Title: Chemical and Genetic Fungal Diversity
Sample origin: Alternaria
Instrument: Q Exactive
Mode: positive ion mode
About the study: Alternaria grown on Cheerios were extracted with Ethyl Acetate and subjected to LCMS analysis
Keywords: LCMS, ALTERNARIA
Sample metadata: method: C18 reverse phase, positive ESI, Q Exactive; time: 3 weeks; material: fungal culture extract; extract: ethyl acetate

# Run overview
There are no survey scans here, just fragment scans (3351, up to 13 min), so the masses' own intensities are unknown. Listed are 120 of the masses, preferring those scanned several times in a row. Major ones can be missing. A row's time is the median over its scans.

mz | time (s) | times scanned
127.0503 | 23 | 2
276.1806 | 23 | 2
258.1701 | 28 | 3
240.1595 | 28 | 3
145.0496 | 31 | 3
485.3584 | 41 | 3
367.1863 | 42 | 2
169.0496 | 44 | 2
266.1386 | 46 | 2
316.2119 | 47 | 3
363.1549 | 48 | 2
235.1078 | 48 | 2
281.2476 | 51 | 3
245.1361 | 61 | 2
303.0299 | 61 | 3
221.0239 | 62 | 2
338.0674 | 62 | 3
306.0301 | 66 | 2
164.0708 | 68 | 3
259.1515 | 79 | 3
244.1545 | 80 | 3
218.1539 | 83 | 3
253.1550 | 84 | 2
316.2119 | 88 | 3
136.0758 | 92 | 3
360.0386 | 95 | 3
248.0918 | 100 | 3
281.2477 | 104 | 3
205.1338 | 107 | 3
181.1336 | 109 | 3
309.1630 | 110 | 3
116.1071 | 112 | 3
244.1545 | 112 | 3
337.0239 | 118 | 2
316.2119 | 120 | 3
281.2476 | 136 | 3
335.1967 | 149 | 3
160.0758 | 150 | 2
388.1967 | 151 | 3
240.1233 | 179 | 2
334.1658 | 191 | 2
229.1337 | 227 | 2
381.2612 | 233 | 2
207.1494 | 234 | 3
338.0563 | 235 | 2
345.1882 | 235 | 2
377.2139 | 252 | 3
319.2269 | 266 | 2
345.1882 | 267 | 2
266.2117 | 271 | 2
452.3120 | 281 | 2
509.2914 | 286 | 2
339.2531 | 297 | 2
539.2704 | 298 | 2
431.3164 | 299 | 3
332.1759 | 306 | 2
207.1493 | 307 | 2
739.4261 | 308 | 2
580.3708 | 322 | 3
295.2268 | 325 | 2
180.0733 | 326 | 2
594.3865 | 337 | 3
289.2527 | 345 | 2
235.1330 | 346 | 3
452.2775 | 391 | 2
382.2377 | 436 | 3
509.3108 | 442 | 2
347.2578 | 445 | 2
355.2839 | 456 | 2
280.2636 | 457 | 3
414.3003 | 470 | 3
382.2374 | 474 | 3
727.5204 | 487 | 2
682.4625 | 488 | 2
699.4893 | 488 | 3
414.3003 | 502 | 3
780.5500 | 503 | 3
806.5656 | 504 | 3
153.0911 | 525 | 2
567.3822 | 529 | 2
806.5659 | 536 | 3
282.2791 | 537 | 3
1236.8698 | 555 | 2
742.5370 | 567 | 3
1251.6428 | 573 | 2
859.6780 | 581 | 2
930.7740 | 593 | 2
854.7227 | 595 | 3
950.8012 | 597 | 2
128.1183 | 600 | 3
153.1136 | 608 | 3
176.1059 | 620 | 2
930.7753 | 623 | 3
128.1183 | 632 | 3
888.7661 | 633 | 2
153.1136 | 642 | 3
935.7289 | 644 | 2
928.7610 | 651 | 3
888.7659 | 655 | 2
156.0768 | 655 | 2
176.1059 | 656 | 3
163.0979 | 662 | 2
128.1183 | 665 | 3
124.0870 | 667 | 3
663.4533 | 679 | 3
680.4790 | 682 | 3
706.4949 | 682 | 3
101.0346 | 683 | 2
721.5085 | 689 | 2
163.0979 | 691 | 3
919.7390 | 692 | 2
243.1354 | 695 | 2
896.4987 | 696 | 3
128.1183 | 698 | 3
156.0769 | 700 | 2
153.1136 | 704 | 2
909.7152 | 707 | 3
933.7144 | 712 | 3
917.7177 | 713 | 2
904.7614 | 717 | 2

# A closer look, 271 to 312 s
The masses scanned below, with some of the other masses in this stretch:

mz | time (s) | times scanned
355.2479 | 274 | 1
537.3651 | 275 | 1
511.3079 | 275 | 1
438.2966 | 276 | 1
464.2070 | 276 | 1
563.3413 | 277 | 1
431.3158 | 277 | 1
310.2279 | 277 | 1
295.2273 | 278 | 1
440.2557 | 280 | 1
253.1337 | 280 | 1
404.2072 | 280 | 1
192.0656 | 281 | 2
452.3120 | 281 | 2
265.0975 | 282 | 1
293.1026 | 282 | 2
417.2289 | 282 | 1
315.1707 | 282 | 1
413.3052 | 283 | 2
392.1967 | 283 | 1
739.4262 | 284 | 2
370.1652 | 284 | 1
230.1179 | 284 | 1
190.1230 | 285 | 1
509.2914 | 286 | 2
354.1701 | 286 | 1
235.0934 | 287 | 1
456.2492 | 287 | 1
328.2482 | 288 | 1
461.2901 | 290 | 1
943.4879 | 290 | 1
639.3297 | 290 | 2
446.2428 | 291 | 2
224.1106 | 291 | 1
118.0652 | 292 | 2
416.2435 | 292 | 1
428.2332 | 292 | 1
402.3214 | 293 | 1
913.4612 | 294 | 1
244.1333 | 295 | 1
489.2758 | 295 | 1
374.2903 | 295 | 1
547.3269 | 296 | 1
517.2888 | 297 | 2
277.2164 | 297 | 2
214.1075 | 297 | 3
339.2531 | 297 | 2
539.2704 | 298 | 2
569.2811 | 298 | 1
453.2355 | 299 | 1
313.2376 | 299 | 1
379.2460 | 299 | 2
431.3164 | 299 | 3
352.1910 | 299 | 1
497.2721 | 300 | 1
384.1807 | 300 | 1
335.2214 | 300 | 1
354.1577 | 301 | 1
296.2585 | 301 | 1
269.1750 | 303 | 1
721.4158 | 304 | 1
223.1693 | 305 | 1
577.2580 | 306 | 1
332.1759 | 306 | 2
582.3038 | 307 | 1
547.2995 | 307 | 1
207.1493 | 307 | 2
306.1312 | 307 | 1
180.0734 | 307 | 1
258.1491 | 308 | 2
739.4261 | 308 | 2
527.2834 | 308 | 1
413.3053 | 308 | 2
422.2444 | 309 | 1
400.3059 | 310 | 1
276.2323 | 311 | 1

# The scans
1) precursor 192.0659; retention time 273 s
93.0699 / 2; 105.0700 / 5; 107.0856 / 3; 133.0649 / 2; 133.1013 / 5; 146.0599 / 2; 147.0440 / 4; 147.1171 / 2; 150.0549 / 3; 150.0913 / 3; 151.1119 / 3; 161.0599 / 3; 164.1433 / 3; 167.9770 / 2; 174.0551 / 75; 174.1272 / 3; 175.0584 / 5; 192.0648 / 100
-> Ion formula C10H10NO3+; adduct and structure open.

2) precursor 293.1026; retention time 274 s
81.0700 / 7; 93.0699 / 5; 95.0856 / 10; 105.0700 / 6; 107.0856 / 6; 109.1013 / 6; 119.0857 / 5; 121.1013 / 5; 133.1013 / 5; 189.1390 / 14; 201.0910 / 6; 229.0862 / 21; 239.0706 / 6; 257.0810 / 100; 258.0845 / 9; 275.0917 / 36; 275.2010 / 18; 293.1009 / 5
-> C15H16O6, [M+H]+: Altenuene or an isomer (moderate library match). CC12CC(O)C(O)C=C1c1cc(OC)cc(O)c1C(=O)O2

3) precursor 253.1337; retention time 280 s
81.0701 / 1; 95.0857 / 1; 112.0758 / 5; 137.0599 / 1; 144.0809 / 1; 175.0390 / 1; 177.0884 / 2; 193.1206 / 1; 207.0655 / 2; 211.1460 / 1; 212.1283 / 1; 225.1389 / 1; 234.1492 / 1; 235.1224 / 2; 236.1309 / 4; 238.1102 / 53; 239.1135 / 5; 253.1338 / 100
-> C16H17N2O+; most likely C16H16N2O as [M+H]+. No structure assigned.

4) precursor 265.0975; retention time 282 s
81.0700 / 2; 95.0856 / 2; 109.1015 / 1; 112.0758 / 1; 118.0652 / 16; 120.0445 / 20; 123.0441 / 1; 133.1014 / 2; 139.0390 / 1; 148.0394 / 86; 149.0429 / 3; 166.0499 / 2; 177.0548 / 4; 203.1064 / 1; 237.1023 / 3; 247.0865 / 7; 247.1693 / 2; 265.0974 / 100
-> C16H13N2O2+; most likely C16H12N2O2 as [M+H]+. No structure assigned.
Possible structures for C16H12N2O2 [M+H]+ (probability):
O=C1Nc2ccccc2C(=O)N2c3ccccc3CC12 45%
2-hydroxy-2-(1H-indol-3-yl)-1H-indol-3-one, O=C1c2ccccc2NC1(O)c1c[nH]c2ccccc12 4%
not listed 51%

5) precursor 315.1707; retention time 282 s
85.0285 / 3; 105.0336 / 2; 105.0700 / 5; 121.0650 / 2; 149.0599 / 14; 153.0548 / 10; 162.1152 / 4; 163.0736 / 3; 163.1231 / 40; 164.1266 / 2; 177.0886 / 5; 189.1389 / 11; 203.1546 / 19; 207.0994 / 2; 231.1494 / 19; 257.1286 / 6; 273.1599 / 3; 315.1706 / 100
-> Ion formula probably C18H23N2O3+.

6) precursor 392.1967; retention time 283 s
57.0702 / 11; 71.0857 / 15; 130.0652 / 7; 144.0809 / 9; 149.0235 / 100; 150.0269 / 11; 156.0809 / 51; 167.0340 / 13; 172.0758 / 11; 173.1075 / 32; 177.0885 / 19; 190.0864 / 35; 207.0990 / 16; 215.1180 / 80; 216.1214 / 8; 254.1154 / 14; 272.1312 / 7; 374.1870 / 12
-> C23H26N3O3+; most likely C23H25N3O3 as [M+H]+. No structure assigned.
Possible structures for C23H25N3O3 [M+H]+ (probability):
Colletotryptin D, CC(=O)NCCc1c(C(c2c[nH]c3ccccc23)C(O)CO)[nH]c2ccccc12 18%
not listed 82%

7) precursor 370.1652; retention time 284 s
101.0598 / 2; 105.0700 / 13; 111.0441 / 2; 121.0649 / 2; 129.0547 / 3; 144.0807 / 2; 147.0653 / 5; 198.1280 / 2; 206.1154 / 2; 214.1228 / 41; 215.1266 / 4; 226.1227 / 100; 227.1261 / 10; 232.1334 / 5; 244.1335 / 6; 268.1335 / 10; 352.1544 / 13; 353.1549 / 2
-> Ion formula probably C21H24NO5+.

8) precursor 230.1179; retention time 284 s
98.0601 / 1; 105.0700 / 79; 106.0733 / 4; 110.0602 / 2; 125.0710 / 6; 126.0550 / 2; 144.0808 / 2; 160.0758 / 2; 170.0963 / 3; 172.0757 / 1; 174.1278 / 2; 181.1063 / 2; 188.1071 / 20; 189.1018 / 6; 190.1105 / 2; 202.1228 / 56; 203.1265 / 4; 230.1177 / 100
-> Ion formula C14H16NO2+; adduct and structure open.

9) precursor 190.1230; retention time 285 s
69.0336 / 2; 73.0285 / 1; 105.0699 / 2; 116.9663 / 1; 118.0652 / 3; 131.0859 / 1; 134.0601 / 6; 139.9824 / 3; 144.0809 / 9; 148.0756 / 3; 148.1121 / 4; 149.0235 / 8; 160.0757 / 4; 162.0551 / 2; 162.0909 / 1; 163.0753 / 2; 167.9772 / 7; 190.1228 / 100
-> Precursor loses C2H2O to 148.1121, C3H6 to 148.0756, C2H6O to 144.0809, C4H8 to 134.0601. Ion formula probably C12H16NO+.

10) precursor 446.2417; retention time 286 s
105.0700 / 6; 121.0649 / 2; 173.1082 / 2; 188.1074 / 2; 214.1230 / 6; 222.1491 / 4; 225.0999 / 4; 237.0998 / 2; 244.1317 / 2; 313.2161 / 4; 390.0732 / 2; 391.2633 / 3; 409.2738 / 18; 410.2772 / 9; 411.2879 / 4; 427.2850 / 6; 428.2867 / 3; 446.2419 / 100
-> Fragments with one fitting formula: 121.0649 C8H9O+, 105.0700 C8H9+.

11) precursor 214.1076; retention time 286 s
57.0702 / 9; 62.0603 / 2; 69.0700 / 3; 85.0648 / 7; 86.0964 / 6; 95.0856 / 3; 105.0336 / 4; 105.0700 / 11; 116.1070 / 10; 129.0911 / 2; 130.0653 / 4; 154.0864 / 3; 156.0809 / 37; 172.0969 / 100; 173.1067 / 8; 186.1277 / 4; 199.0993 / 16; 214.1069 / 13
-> Precursor loses C2H2O to 172.0969. C10H16NO4+; most likely C10H15NO4 as [M+H]+. No structure assigned.

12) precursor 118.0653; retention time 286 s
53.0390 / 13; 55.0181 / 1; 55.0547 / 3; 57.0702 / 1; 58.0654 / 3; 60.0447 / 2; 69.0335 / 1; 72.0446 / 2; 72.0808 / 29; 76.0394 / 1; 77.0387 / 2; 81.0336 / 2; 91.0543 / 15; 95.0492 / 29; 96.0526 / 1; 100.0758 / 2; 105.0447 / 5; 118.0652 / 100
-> Precursor loses HCN to 91.0543. Ion formula probably C8H8N+.

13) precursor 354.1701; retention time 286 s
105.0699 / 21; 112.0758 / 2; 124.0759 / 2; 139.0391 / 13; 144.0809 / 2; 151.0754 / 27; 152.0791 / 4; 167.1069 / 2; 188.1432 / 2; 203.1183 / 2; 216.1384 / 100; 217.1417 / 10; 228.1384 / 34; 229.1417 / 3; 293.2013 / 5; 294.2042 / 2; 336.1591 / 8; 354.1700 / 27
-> Ion formula C21H24NO4+; adduct and structure open.

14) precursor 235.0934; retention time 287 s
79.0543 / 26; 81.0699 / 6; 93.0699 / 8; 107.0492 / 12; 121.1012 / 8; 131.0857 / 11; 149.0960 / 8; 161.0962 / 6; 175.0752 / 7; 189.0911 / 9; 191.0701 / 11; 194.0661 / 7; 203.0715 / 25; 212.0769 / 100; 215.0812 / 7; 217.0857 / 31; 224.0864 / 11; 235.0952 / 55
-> Ion formula C11H16NaO4+; adduct and structure open. Another ion of the same compound would help confirm this.

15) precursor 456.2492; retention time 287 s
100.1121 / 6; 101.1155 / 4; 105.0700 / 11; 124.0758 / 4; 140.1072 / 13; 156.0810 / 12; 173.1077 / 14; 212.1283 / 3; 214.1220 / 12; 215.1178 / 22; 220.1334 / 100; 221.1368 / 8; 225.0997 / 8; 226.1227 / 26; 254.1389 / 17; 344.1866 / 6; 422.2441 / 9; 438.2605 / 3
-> C25H34N3O5+; most likely C25H33N3O5 as [M+H]+. No structure assigned.

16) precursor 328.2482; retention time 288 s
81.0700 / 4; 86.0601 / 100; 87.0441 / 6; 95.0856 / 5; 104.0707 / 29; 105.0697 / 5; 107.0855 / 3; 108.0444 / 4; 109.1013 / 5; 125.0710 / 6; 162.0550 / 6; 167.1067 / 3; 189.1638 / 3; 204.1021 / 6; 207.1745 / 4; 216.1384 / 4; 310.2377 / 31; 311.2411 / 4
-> Level 3: related to the [M+H]+ ion of 3-hydroxytetradecanoyl GABA, CCCCCCCCCCCC(O)CC(=O)NCCCC(=O)O, with -H2 (-2.0157 Da). Ion C18H34NO4+, neutral C18H33NO4. Probably two fewer hydrogens (one more ring or double bond); the site is not known. Treat the relationship as a lead only.

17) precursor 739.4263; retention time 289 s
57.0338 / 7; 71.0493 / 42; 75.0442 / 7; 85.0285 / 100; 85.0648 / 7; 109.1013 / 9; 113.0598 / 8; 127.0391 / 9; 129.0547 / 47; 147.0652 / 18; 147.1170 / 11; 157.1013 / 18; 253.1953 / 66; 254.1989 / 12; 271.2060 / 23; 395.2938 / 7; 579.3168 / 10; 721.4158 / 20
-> Precursor loses H2O to 721.4158. Tentatively CC1OC(OC2C(OC3CCC4(C)C(=CCC5C4CCC4(C)C5CC5OC6(CCC(CO)CO6)C(C)C54)C3)OC(CO)C(O)C2O)C(O)C(O)C1O or a related isomer (C39H62O13, [M+H]+). Likely class: Steroids and steroid derivatives.

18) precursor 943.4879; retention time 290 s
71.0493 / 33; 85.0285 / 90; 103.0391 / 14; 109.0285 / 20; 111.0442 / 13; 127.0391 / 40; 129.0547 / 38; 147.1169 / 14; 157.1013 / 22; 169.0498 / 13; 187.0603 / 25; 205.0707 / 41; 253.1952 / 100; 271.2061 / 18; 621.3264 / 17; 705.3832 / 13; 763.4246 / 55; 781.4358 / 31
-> Precursor loses C6H10O5 to 781.4358, C6H12O6 to 763.4246. Fragments with one fitting formula: 157.1013 C12H13+, 129.0547 C6H9O3+, 127.0391 C6H7O3+, 85.0285 C4H5O2+, 71.0493 C4H7O+. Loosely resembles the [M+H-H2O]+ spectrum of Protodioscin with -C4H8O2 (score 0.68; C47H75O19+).

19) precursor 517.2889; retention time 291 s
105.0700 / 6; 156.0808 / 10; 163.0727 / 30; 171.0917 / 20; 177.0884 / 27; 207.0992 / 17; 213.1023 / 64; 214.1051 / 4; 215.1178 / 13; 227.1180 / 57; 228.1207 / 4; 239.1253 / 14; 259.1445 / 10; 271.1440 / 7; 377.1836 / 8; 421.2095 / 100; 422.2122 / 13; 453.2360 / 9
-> Ion formula probably C28H41N2O7+. This scan alone may not settle the call.

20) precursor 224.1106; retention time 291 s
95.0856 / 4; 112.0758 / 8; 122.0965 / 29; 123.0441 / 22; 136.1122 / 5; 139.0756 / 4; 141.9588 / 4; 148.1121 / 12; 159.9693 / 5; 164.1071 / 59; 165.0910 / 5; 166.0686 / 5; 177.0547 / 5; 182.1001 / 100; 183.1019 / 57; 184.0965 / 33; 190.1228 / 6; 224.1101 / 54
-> Precursor loses C2H2O to 182.1001. Ion formula probably C12H18NOS+.

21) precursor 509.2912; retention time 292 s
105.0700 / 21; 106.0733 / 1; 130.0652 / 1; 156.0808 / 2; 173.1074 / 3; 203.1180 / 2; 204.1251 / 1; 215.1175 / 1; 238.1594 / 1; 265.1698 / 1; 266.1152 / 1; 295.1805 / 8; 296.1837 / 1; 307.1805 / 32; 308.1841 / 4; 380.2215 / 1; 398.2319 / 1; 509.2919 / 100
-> Fragments with one fitting formula: 173.1074 C11H13N2+, 156.0808 C11H10N+, 105.0700 C8H9+.

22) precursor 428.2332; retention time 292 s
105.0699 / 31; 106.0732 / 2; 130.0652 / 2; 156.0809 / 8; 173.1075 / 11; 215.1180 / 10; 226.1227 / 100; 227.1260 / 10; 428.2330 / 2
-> C27H30N3O2+; most likely C27H29N3O2 as [M+H]+. No structure assigned.

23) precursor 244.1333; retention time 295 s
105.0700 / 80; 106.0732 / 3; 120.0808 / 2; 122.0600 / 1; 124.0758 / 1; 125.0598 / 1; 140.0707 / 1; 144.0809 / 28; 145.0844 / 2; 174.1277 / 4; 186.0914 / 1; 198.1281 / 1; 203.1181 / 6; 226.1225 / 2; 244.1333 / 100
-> Ion formula C15H18NO2+; adduct and structure open.

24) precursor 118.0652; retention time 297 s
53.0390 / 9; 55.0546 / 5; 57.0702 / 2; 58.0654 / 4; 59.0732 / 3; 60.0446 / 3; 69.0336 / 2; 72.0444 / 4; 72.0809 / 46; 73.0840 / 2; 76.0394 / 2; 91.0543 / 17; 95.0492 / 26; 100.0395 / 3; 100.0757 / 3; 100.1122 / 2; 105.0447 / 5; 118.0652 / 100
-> Precursor loses HCN to 91.0543. Ion formula probably C8H8N+.

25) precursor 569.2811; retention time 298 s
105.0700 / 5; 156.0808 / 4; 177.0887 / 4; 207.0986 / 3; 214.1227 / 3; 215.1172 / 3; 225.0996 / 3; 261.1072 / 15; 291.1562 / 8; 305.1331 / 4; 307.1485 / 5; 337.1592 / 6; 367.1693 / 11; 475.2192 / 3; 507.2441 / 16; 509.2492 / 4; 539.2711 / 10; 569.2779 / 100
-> Precursor loses CH2O to 539.2711. Fragments with one fitting formula: 156.0808 C11H10N+, 105.0700 C8H9+.

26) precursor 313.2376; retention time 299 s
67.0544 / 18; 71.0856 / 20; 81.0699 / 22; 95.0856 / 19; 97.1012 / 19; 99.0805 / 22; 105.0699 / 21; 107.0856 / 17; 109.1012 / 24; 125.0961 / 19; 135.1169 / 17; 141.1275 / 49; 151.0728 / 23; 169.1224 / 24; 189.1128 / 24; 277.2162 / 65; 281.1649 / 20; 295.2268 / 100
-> Ion formula C18H33O4+; adduct and structure open.

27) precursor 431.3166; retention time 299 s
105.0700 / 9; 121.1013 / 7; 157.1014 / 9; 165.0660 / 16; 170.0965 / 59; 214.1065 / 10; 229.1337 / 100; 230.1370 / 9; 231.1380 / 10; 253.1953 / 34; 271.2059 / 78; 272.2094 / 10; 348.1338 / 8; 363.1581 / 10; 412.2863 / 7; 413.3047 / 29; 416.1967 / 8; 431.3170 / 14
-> Ion formula probably C27H43O4+. This scan alone may not settle the call. Some main peaks are unassigned, so the spectrum may be mixed.

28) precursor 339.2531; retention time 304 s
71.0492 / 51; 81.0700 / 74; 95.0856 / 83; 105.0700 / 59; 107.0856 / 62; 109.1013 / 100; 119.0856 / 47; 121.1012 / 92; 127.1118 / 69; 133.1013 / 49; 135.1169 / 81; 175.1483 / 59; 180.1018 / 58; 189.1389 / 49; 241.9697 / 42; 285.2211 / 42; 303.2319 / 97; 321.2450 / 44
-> C20H35O4+; most likely C20H34O4 as [M+H]+. No structure assigned.

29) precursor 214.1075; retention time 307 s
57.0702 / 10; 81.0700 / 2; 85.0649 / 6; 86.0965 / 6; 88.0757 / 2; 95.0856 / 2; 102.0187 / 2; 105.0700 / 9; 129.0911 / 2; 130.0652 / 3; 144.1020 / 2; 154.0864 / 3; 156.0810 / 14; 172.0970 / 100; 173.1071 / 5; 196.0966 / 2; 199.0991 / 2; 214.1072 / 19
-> Precursor loses C2H2O to 172.0970. C10H16NO4+; most likely C10H15NO4 as [M+H]+. No structure assigned.

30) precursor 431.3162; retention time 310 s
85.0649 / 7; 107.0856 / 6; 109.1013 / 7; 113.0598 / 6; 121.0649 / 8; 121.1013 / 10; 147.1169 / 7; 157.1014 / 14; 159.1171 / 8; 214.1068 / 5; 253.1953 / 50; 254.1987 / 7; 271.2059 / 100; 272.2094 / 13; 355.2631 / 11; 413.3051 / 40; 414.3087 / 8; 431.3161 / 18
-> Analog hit: diosgenin | CC1CCC2(OC1)OC1CC3C4CC=C5CC(O)CCC5(C)C4CCC3(C)C1C2C | [M+H]+ | delta +15.9949 | +O. Formula C27H42O4, [M+H]+. The formula is firmer than the structure.

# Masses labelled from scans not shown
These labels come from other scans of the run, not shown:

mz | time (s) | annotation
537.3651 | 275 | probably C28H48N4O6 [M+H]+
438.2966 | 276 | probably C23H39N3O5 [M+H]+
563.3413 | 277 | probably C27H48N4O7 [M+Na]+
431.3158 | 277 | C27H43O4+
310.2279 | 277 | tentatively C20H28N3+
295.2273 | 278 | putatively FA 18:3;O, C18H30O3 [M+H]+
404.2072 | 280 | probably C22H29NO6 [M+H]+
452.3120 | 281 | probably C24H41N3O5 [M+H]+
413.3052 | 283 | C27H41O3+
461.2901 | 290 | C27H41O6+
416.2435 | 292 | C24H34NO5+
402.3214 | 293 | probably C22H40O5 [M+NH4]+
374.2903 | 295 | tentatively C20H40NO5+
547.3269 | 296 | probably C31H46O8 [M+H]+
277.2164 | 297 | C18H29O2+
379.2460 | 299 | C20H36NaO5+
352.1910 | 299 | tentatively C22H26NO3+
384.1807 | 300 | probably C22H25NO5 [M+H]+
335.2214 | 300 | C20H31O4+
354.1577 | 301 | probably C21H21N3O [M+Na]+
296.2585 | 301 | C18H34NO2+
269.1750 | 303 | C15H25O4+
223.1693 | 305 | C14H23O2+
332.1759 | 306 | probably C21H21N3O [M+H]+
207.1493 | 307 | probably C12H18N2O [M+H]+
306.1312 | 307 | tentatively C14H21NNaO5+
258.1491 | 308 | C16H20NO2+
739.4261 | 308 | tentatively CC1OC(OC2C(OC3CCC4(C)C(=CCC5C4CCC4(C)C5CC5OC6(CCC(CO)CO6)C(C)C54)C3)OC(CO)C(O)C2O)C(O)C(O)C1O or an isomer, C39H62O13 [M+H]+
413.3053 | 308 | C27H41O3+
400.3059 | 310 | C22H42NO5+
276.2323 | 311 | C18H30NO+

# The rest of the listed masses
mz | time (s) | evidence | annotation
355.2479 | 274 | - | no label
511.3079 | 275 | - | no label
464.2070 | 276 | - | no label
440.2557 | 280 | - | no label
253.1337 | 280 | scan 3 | probably C16H16N2O [M+H]+
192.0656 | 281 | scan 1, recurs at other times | C10H10NO3+ (perhaps background, or a peak's tail)
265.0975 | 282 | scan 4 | probably C16H12N2O2 [M+H]+
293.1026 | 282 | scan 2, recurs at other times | tentatively Altenuene or an isomer, C15H16O6 [M+H]+ (perhaps background, or a peak's tail)
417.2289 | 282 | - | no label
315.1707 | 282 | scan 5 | tentatively C18H23N2O3+
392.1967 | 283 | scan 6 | probably C23H25N3O3 [M+H]+
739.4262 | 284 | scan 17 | tentatively CC1OC(OC2C(OC3CCC4(C)C(=CCC5C4CCC4(C)C5CC5OC6(CCC(CO)CO6)C(C)C54)C3)OC(CO)C(O)C2O)C(O)C(O)C1O or an isomer, C39H62O13 [M+H]+
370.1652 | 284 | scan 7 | tentatively C21H24NO5+
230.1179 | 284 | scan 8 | C14H16NO2+
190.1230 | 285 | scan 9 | tentatively C12H16NO+
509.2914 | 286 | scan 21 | no label
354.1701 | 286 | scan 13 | C21H24NO4+
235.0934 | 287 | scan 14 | probably C11H16NaO4+
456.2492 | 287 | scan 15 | probably C25H33N3O5 [M+H]+
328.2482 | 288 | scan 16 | probably C18H33NO4 [M+H]+
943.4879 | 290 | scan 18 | no label
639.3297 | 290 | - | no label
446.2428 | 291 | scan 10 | no label
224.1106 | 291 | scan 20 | tentatively C12H18NOS+
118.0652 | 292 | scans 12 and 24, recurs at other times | tentatively C8H8N+ (perhaps background, or a peak's tail)
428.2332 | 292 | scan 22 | probably C27H29N3O2 [M+H]+
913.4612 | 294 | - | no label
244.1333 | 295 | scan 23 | C15H18NO2+
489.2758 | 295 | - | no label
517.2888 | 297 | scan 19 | tentatively C28H41N2O7+
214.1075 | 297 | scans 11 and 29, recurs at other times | probably C10H15NO4 [M+H]+ (perhaps background, or a peak's tail)
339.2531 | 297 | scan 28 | probably C20H34O4 [M+H]+
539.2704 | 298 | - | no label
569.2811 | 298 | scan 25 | no label
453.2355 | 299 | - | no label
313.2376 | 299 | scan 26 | C18H33O4+
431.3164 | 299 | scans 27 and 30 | probably C27H42O4 [M+H]+
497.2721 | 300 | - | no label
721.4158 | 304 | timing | probably [M+H-H2O]+ of the molecule that gives 739.4261 (C39H62O13)
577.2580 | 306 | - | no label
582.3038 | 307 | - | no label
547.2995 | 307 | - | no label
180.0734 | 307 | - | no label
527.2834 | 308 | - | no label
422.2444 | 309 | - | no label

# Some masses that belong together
- At 308 s, 2 masses probably come from one molecule, tentatively CC1OC(OC2C(OC3CCC4(C)C(=CCC5C4CCC4(C)C5CC5OC6(CCC(CO)CO6)C(C)C54)C3)OC(CO)C(O)C2O)C(O)C(O)C1O or an isomer (C39H62O13): 739.4261 [M+H]+ and 721.4158 [M+H-H2O]+.